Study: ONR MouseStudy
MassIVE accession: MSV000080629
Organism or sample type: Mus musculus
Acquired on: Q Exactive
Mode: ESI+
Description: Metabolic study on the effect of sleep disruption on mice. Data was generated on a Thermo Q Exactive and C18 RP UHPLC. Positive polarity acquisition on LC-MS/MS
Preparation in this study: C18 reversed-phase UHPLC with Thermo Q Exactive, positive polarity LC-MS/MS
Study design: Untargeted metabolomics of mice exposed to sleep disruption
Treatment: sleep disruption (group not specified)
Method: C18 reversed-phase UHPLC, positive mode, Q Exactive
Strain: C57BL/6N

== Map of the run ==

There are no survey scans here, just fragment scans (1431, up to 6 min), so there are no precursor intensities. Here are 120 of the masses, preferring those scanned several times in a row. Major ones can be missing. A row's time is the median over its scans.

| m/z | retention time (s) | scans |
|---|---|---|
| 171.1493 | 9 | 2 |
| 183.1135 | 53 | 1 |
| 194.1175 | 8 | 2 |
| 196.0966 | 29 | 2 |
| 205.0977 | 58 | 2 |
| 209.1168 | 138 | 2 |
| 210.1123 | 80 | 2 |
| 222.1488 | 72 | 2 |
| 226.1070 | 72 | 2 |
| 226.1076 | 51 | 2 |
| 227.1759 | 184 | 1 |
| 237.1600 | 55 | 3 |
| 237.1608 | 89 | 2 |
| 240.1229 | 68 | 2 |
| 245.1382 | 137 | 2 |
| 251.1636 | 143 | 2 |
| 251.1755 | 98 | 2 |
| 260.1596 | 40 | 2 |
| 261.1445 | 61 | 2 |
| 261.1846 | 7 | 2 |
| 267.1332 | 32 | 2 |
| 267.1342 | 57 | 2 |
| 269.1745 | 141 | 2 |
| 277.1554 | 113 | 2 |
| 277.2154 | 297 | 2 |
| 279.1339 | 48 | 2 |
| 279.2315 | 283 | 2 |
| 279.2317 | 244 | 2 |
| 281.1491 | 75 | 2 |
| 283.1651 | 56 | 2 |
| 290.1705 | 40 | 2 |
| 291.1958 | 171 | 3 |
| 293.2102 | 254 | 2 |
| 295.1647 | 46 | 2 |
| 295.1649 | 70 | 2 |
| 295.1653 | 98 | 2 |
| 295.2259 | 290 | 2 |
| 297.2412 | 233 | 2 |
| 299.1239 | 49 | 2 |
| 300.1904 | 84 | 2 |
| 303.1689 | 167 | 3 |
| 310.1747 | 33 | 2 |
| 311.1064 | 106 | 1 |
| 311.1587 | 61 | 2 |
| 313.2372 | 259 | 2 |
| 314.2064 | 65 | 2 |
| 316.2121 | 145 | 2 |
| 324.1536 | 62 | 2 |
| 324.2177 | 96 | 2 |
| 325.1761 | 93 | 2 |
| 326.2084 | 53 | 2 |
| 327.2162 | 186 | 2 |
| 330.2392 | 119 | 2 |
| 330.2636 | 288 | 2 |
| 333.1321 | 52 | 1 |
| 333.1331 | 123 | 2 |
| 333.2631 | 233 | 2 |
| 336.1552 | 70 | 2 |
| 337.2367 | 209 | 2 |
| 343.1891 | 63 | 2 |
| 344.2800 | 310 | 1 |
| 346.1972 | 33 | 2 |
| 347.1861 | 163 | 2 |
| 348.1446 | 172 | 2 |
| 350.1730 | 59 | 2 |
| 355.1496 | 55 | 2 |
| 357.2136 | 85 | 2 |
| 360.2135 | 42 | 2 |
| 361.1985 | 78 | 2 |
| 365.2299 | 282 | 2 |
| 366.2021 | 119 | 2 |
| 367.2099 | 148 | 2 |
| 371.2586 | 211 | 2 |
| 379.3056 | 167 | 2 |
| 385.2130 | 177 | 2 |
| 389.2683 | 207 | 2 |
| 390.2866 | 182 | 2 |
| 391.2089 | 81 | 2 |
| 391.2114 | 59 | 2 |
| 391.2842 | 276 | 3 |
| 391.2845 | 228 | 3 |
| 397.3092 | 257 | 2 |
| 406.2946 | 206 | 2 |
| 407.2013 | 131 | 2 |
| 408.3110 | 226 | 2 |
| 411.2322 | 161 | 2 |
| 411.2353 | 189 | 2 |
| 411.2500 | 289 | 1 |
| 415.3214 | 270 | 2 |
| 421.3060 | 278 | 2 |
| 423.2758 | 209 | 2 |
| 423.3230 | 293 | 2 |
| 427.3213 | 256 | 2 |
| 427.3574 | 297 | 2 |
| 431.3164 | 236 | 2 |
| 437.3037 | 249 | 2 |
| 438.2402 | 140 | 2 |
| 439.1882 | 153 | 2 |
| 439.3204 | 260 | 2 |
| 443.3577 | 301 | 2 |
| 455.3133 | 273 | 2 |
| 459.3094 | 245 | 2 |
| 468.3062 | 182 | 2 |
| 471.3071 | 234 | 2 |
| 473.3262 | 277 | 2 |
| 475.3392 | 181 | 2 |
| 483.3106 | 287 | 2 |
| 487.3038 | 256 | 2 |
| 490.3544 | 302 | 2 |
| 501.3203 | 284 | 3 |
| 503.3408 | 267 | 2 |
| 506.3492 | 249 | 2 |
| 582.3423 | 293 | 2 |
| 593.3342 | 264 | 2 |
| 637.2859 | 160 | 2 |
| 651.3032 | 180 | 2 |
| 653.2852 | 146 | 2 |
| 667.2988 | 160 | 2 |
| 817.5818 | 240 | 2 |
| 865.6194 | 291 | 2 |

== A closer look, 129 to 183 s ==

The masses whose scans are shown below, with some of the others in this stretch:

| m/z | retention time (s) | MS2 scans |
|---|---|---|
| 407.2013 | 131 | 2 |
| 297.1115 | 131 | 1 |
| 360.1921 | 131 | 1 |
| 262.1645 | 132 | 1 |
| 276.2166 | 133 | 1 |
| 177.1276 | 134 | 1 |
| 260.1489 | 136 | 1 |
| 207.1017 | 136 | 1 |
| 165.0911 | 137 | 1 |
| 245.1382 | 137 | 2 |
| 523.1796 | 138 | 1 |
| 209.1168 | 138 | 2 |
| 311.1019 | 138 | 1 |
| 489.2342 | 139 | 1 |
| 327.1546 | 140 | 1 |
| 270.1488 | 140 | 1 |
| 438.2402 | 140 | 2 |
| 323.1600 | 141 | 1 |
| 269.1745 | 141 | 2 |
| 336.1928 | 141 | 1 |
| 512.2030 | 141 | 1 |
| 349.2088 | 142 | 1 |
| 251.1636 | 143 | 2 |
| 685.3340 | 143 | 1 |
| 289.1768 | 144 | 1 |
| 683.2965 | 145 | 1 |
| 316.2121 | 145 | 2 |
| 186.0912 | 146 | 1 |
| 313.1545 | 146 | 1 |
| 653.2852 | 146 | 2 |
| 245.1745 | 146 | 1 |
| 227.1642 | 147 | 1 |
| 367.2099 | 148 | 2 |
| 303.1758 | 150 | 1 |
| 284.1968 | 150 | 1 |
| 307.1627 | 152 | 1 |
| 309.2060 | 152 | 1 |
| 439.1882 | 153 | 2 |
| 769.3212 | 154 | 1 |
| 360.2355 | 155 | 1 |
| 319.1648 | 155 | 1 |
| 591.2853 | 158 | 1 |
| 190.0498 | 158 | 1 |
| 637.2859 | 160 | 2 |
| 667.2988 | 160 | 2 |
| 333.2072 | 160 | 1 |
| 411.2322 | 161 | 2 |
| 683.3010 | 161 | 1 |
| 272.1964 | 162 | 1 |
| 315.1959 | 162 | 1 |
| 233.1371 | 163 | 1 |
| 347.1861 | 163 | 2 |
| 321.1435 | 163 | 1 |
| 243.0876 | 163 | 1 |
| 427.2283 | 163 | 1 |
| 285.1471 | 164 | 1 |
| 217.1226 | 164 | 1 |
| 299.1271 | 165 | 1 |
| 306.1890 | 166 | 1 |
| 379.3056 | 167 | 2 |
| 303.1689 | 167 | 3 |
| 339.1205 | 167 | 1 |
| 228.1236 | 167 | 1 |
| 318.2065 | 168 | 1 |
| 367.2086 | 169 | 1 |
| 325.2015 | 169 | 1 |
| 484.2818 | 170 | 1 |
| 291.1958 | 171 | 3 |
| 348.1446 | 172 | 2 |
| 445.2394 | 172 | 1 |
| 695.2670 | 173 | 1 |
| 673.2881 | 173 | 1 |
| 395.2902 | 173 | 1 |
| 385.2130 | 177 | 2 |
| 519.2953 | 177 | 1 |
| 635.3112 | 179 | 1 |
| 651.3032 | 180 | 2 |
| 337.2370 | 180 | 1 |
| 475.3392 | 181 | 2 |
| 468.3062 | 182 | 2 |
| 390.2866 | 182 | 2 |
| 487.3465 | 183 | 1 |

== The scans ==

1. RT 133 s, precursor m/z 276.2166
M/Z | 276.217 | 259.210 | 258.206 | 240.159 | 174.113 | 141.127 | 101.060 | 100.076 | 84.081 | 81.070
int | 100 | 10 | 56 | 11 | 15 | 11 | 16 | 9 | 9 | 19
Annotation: Likely formula C14H29NO4 ([M+H]+, ion C14H30NO4+).
Fragment ions:
  276.217 C14H30NO4+ precursor
  258.206 C14H28NO3+
  174.113 C8H16NO3+
  141.127 C9H17O+
  101.060 C5H9O2+
  100.076 C5H10NO+
  84.081 C5H10N+
  81.070 C6H9+

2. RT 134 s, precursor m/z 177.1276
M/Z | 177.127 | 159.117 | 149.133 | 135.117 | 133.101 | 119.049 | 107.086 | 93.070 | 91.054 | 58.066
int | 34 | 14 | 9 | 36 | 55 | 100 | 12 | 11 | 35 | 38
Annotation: Composition C12H17O+; not identified further.
Fragment ions:
  177.127 C12H17O+ precursor
  159.117 C12H15+
  149.133 C11H17+
  135.117 C10H15+
  119.049 C8H7O+
  107.086 C8H11+
  93.070 C7H9+
  91.054 C7H7+

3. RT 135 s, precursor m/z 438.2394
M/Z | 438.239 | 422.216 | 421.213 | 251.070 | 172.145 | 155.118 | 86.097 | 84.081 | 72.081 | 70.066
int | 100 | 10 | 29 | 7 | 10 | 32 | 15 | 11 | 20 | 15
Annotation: [M+H]+ of C25H31N3O4. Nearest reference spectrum Lunarine, O=C1CCC23C=CC(=O)NCCCCNCCCNC(=O)C=Cc4ccc(c2c4)OC3C1; the fit is partial, so an isomer is as likely.
Fragment ions:
  438.239 C25H32N3O4+ precursor
  421.213 C25H29N2O4+
  251.070 C16H11O3+
  172.145 C8H18N3O+
  155.118 C8H15N2O+
  84.081 C5H10N+
  72.081 C4H10N+
  70.066 C4H8N+

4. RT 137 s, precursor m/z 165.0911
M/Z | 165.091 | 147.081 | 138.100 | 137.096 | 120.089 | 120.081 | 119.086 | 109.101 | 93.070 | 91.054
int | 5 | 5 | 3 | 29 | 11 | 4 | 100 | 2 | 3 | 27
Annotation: Composition C10H13O2+; not identified further.
Fragment ions:
  165.091 C10H13O2+ precursor
  147.081 C10H11O+
  137.096 C9H13O+
  119.086 C9H11+
  91.054 C7H7+

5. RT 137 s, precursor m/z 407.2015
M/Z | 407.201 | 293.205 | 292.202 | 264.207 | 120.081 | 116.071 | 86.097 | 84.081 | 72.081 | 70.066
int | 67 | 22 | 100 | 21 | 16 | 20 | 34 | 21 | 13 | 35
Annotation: Tentative composition C16H28N6NaO5+. The call may need more than this one scan.
Fragment ions:
  407.201 C16H28N6NaO5+ precursor
  292.202 C14H24N6O+•
  264.207 C15H26N3O+
  120.081 C8H10N+
  116.071 C5H10NO2+
  86.097 C5H12N+
  84.081 C5H10N+
  72.081 C4H10N+
  70.066 C4H8N+

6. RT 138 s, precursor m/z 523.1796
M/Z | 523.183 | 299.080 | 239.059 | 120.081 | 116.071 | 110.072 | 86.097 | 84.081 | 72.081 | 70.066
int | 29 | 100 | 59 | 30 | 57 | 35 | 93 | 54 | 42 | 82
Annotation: Small ions: 120.081 C8H10N+, 116.071 C5H10NO2+, 86.097 C5H12N+, 84.081 C5H10N+, 72.081 C4H10N+, 70.066 C4H8N+.

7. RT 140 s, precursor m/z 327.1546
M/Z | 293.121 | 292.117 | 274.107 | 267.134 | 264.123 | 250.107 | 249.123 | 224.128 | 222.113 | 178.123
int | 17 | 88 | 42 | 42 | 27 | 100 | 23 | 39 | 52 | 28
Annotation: Tentative composition C15H23N2O6+.
Fragment ions:
  292.117 C15H18NO5+
  274.107 C15H16NO4+
  267.134 C13H19N2O4+
  264.123 C14H18NO4+
  250.107 C13H16NO4+
  249.123 C13H17N2O3+
  224.128 C12H18NO3+
  222.113 C12H16NO3+
  178.123 C11H16NO+

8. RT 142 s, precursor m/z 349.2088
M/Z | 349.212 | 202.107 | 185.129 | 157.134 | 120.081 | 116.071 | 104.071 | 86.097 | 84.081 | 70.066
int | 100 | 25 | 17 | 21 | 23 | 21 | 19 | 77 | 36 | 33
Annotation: Composition C17H30N2NaO4+; not identified further. This ion alone may not settle the call.
Fragment ions:
  349.212 C17H30N2NaO4+ precursor
  202.107 C9H16NO4+
  185.129 C9H17N2O2+
  157.134 C8H17N2O+
  120.081 C8H10N+
  116.071 C5H10NO2+
  104.071 C4H10NO2+
  86.097 C5H12N+
  84.081 C5H10N+
  70.066 C4H8N+

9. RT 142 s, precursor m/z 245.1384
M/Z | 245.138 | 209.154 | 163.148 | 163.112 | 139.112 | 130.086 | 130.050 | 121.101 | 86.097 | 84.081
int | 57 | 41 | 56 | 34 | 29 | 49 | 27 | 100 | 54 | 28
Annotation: Small ions: 86.097 C5H12N+, 84.081 C5H10N+.

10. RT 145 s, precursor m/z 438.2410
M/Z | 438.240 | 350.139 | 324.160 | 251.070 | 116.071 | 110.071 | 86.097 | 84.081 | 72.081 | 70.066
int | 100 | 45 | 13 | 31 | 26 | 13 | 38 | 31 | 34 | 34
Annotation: Likely formula C25H31N3O4 ([M+H]+, ion C25H32N3O4+). A better scan would help confirm this.
Chance of each structure for C25H31N3O4 [M+H]+:
  Lunarine, O=C1CCC23C=CC(=O)NCCCCNCCCNC(=O)C=Cc4ccc(c2c4)OC3C1: 0.15
  Dicoumaroyl Spermidine, O=C(C=Cc1ccc(O)cc1)NCCCCNCCCNC(=O)C=Cc1ccc(O)cc1: 0.12
  O=C1CCC23C=CC(=O)NCCCNCCCCNC(=O)C=Cc4ccc(c2c4)OC3C1: 0.03
  none of these: 0.70
Fragment ions:
  438.240 C25H32N3O4+ precursor
  350.139 C21H20NO4+
  324.160 C20H22NO3+
  251.070 C16H11O3+
  116.071 C5H10NO2+
  110.071 C5H8N3+
  86.097 C5H12N+
  84.081 C5H10N+
  72.081 C4H10N+
  70.066 C4H8N+

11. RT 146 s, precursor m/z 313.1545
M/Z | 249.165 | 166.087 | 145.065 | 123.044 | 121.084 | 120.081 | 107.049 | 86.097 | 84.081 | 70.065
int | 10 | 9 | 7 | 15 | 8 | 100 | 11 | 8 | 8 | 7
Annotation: [M+H]+ of C18H20N2O3: Phe-Phe, NC(Cc1ccccc1)C(=O)NC(Cc1ccccc1)C(=O)O, or an isomer much like it.
Fragment ions:
  166.087 C9H12NO2+
  145.065 C10H9O+
  123.044 C7H7O2+
  120.081 C8H10N+
  107.049 C7H7O+
  86.097 C5H12N+
  84.081 C5H10N+
  70.065 C4H8N+

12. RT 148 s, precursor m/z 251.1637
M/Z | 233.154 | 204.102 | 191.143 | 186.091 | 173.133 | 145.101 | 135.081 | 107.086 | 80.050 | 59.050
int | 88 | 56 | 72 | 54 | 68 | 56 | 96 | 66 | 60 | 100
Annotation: Mass differences fit H2O to 233.154, C2H4O2 to 191.143. Small ions: 173.133 C13H17+, 145.101 C11H13+, 107.086 C8H11+, 59.050 C3H7O+.

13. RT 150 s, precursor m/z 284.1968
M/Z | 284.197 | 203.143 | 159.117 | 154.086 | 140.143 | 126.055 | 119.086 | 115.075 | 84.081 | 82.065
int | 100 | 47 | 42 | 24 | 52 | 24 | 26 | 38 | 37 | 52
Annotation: Tentative composition C14H26N3O3+.
Chance of each structure for C14H25N3O3 [M+H]+:
  CC(C)C(CO)CC(N=[N+]=[N-])C1CC(C(C)C)C(=O)O1: 0.38
  CCOC(=O)C1(C)CCC(C(C)=NNC(N)=O)C1(C)C: 0.04
  none of these: 0.58
Fragment ions:
  284.197 C14H26N3O3+ precursor
  159.117 C12H15+
  154.086 C8H12NO2+
  140.143 C9H18N+
  126.055 C6H8NO2+
  119.086 C9H11+
  115.075 C6H11O2+
  84.081 C5H10N+
  82.065 C5H8N+

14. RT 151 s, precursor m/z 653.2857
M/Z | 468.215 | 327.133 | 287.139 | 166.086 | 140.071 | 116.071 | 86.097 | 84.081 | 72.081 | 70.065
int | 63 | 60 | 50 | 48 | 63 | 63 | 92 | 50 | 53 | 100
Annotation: Small ions: 116.071 C5H10NO2+, 86.097 C5H12N+, 84.081 C5H10N+, 72.081 C4H10N+, 70.065 C4H8N+.

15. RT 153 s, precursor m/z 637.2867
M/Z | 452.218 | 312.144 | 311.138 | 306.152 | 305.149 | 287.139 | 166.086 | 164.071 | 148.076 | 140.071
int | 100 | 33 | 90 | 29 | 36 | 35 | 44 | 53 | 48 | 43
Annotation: Tentative composition C33H41N4O9+.
Fragment ions:
  452.218 C25H30N3O5+
  311.138 C18H19N2O3+
  305.149 C16H21N2O4+
  287.139 C16H19N2O3+
  166.086 C9H12NO2+
  164.071 C9H10NO2+
  148.076 C9H10NO+
  140.071 C7H10NO2+

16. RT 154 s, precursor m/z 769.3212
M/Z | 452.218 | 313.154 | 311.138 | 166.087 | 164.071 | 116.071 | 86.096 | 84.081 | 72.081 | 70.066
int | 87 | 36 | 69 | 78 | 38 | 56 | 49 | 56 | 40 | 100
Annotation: Small ions: 116.071 C5H10NO2+, 86.096 C5H12N+, 84.081 C5H10N+, 72.081 C4H10N+, 70.066 C4H8N+.

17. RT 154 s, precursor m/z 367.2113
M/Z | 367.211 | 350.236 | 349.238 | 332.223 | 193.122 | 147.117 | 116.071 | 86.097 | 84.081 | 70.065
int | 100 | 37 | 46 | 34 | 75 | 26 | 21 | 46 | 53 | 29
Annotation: Small ions: 147.117 C11H15+, 116.071 C5H10NO2+, 86.097 C5H12N+, 84.081 C5H10N+, 70.065 C4H8N+.

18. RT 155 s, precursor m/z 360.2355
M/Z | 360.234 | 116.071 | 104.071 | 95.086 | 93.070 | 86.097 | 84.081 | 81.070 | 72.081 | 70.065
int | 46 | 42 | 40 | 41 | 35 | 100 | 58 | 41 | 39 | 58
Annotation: Tentative formulas, best first: C18H34NO6+, score 0.37. Small ions: 116.071 C5H10NO2+, 104.071 C4H10NO2+, 95.086 C7H11+, 93.070 C7H9+, 86.097 C5H12N+, 84.081 C5H10N+, 81.070 C6H9+, 72.081 C4H10N+, 70.065 C4H8N+.

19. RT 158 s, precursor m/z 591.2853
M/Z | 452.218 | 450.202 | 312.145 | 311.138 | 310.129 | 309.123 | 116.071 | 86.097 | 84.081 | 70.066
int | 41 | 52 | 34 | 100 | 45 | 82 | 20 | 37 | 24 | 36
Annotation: Small ions: 116.071 C5H10NO2+, 86.097 C5H12N+, 84.081 C5H10N+, 70.066 C4H8N+.

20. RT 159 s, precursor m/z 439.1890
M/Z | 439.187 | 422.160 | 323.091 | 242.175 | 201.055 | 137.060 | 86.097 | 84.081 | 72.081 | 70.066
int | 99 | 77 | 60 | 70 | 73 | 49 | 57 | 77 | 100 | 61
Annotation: Tentative composition C24H27N2O6+. A better scan would help confirm this.
Fragment ions:
  439.187 C24H27N2O6+ precursor
  422.160 C24H24NO6+
  323.091 C19H15O5+
  201.055 C12H9O3+
  137.060 C8H9O2+
  86.097 C5H12N+
  84.081 C5H10N+
  72.081 C4H10N+
  70.066 C4H8N+

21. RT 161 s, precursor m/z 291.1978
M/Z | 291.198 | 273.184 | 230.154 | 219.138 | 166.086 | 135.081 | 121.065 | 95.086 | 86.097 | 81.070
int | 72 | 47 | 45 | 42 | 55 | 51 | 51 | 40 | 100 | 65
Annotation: Small ions: 86.097 C5H12N+, 81.070 C6H9+.

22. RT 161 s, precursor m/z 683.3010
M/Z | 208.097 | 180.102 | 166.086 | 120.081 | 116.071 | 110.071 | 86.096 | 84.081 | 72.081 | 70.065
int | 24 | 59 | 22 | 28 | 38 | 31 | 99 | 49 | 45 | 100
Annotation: Small ions: 120.081 C8H10N+, 116.071 C5H10NO2+, 86.096 C5H12N+, 84.081 C5H10N+, 72.081 C4H10N+, 70.065 C4H8N+.

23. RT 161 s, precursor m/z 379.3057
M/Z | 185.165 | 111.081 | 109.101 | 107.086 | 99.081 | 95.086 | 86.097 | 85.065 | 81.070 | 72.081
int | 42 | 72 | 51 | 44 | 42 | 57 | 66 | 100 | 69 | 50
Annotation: Tentative formulas, best first: C21H39N4O2+, score 0.19. Small ions: 109.101 C8H13+, 107.086 C8H11+, 95.086 C7H11+, 86.097 C5H12N+, 81.070 C6H9+, 72.081 C4H10N+.

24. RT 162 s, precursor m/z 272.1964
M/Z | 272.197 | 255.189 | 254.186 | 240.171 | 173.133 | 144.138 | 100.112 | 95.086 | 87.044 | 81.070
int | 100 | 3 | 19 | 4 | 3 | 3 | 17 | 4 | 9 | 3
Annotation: Tentative composition C13H26N3O3+.
Fragment ions:
  272.197 C13H26N3O3+ precursor
  254.186 C13H24N3O2+
  240.171 C12H22N3O2+
  144.138 C8H18NO+
  100.112 C6H14N+
  95.086 C7H11+
  87.044 C4H7O2+
  81.070 C6H9+

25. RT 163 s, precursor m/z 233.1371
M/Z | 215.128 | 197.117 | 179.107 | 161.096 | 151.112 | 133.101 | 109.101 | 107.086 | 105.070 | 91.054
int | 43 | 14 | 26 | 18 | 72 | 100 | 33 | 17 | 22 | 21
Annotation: Likely formula C11H20O5 ([M+H]+, ion C11H21O5+).
Chance of each structure for C11H20O5 [M+H]+:
  3-hydroxyundecanedioic acid, O=C(O)CCCCCCCC(O)CC(=O)O: 0.23
  none of these: 0.77
Fragment ions:
  215.128 C11H19O4+
  197.117 C11H17O3+
  179.107 C11H15O2+
  161.096 C11H13O+
  151.112 C10H15O+
  109.101 C8H13+
  107.086 C8H11+
  105.070 C8H9+
  91.054 C7H7+

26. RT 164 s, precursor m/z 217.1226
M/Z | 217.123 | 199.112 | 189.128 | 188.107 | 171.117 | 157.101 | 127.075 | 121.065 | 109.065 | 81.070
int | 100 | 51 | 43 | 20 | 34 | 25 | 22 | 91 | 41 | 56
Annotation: Precursor ion composition C14H17O2+; no structure assigned.
Fragment ions:
  217.123 C14H17O2+ precursor
  199.112 C14H15O+
  189.128 C13H17O+
  171.117 C13H15+
  157.101 C12H13+
  127.075 C7H11O2+
  121.065 C8H9O+
  109.065 C7H9O+
  81.070 C6H9+

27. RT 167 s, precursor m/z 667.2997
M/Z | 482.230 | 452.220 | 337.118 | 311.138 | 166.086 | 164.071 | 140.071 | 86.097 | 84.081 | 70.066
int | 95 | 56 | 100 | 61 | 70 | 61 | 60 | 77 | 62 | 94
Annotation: Tentative composition C34H43N4O10+. A better scan would help confirm this.
Chance of each structure for C34H42N4O10 [M+H]+:
  Cc1c(C=O)[nH]c(Cc2[nH]c3c(c2C)C(=O)C(C(=O)O)C3c2[nH]c(CC3NC(=O)C(C(O)CO)C3C)c(C)c2CCC(=O)O)c1CCO (in silico): 0.07
  COC(=O)C1C(=O)C2=C(C)C(CC3NC(=O)C(C)=C3CCO)=NC2C1c1[nH]c(CC2NC(=O)C(C(O)CO)=C2C)c(C)c1CCC(=O)O: 0.03
  none of these: 0.90
Fragment ions:
  337.118 C19H17N2O4+
  311.138 C18H19N2O3+
  166.086 C9H12NO2+
  164.071 C9H10NO2+
  140.071 C7H10NO2+
  86.097 C5H12N+
  84.081 C5H10N+
  70.066 C4H8N+

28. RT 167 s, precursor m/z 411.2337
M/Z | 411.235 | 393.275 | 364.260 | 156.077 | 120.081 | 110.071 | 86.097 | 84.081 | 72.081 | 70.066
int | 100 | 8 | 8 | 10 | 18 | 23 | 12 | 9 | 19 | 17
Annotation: Small ions: 120.081 C8H10N+, 86.097 C5H12N+, 84.081 C5H10N+, 72.081 C4H10N+, 70.066 C4H8N+.

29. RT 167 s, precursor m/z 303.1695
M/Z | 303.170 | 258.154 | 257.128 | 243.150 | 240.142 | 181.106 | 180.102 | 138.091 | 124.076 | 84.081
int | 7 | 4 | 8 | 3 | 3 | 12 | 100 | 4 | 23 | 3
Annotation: Tentative composition C17H23N2O3+.
Fragment ions:
  303.170 C17H23N2O3+ precursor
  257.128 C15H17N2O2+
  180.102 C10H14NO2+
  138.091 C8H12NO+
  124.076 C7H10NO+

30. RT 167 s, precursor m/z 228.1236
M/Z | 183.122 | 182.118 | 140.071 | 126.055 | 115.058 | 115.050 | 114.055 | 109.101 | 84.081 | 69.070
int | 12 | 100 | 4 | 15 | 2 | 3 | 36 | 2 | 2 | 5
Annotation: Likely formula C11H17NO4 ([M+H]+, ion C11H18NO4+).
Chance of each structure for C11H17NO4 [M+H]+:
  2-(2,6-dioxopiperidin-1-yl)-4-methylpentanoic acid, CC(C)CC(C(=O)O)N1C(=O)CCCC1=O: 0.15
  2-(2,6-dioxopiperidin-1-yl)-3-methylpentanoic acid, CCC(C)C(C(=O)O)N1C(=O)CCCC1=O: 0.14
  2-(2,6-dioxopiperidin-1-yl)hexanoic acid, CCCCC(C(=O)O)N1C(=O)CCCC1=O: 0.08
  none of these: 0.63
Fragment ions:
  182.118 C10H16NO2+
  126.055 C6H8NO2+
  114.055 C5H8NO2+
  69.070 C5H9+

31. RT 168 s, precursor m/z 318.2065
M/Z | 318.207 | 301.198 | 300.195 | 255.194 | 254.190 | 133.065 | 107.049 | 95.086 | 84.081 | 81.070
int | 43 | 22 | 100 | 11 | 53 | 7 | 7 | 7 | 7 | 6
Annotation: Composition C19H28NO3+; not identified further.
Fragment ions:
  318.207 C19H28NO3+ precursor
  300.195 C19H26NO2+
  254.190 C18H24N+
  133.065 C9H9O+
  107.049 C7H7O+
  95.086 C7H11+
  84.081 C5H10N+
  81.070 C6H9+

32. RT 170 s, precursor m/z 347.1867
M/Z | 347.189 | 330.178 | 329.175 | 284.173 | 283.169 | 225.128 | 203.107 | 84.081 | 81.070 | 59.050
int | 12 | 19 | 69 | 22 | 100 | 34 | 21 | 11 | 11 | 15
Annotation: Mass differences fit H2O to 329.175. Small ions: 84.081 C5H10N+, 81.070 C6H9+, 59.050 C3H7O+.

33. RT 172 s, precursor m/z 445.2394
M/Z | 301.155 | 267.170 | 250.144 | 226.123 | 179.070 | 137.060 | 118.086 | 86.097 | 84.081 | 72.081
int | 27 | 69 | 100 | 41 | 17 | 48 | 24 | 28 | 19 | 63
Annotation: Small ions: 118.086 C5H12NO2+, 86.097 C5H12N+, 84.081 C5H10N+, 72.081 C4H10N+.

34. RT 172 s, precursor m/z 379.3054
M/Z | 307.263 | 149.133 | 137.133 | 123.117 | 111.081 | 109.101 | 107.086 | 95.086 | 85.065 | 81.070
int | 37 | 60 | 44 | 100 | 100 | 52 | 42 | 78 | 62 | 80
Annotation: Likely formula C20H42O6 ([M+H]+, ion C20H43O6+).
Fragment ions:
  307.263 C20H35O2+
  149.133 C11H17+
  137.133 C10H17+
  123.117 C9H15+
  111.081 C7H11O+
  109.101 C8H13+
  107.086 C8H11+
  95.086 C7H11+
  85.065 C5H9O+
  81.070 C6H9+

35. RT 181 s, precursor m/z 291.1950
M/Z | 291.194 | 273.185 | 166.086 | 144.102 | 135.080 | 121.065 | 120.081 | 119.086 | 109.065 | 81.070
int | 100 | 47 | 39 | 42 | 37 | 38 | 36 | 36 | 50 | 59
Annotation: Mass differences fit H2O to 273.185. Small ions: 119.086 C9H11+, 81.070 C6H9+.

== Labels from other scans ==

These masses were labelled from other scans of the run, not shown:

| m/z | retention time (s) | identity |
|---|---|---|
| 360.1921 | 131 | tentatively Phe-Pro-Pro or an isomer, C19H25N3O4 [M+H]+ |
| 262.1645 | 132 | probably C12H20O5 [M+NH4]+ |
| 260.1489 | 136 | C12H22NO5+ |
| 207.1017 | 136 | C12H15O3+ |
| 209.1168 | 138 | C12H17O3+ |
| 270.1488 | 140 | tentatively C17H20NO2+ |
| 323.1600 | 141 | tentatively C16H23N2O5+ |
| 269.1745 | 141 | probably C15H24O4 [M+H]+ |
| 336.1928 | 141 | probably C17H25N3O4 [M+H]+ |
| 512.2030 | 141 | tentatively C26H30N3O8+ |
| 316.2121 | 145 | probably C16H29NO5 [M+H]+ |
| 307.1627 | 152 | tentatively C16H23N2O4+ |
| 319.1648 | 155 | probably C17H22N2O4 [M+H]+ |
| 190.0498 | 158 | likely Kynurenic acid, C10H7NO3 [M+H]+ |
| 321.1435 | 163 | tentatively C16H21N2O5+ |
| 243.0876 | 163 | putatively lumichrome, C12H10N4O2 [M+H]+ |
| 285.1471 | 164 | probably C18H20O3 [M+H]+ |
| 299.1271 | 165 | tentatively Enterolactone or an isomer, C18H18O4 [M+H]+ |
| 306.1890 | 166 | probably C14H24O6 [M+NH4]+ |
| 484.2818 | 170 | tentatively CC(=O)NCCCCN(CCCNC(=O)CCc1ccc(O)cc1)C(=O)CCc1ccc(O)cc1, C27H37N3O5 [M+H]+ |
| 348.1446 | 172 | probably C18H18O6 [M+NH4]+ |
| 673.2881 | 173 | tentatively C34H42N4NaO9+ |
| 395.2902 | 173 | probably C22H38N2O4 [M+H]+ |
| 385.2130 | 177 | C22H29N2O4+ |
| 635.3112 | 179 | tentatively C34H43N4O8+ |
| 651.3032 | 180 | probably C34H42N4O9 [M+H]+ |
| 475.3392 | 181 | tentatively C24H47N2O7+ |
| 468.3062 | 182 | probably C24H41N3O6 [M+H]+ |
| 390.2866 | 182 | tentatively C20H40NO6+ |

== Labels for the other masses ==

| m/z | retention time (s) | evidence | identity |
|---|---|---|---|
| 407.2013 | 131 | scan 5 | tentatively C16H28N6NaO5+ |
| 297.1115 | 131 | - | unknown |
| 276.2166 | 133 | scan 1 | probably C14H29NO4 [M+H]+ |
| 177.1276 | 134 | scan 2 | C12H17O+ |
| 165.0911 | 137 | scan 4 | C10H13O2+ |
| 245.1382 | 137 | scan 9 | unknown |
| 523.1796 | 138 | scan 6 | unknown |
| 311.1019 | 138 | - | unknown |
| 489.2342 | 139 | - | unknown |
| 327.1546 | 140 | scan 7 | tentatively C15H23N2O6+ |
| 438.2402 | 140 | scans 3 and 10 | tentatively Lunarine or an isomer, C25H31N3O4 [M+H]+ |
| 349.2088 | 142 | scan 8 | probably C17H30N2NaO4+ |
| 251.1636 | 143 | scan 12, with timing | probably [M+H-H2O]+ of the molecule that gives 269.1745 (C15H24O4) |
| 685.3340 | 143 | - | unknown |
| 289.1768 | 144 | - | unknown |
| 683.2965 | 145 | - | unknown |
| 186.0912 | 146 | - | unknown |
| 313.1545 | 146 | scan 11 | Phe-Phe or an isomer, C18H20N2O3 [M+H]+ |
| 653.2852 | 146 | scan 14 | unknown |
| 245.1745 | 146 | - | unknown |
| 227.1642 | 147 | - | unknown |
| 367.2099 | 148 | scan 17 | unknown |
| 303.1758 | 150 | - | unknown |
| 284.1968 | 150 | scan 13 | tentatively C14H26N3O3+ |
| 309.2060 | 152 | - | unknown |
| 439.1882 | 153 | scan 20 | tentatively C24H27N2O6+ |
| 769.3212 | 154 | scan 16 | unknown |
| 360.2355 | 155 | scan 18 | unknown |
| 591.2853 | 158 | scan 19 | unknown |
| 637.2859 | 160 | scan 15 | tentatively C33H41N4O9+ |
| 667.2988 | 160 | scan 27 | tentatively C34H43N4O10+ |
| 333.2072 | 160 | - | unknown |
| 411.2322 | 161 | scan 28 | unknown |
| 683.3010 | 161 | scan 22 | unknown |
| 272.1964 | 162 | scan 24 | tentatively C13H26N3O3+ |
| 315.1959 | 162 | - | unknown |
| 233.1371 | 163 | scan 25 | probably C11H20O5 [M+H]+ |
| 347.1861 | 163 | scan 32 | unknown |
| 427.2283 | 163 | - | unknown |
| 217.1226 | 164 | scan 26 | C14H17O2+ |
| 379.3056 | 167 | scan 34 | probably C20H42O6 [M+H]+ |
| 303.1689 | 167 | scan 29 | tentatively C17H23N2O3+ |
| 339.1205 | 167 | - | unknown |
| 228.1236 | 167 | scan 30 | probably C11H17NO4 [M+H]+ |
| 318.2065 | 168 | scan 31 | C19H28NO3+ |
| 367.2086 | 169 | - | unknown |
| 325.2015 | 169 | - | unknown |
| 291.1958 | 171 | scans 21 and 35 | unknown |
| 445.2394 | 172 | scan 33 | unknown |
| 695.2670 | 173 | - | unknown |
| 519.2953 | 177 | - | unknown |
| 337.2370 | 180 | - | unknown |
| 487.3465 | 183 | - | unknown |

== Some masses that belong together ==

- At 141 s, 2 masses probably come from one molecule, C15H24O4: 269.1745 [M+H]+ and 251.1636 [M+H-H2O]+.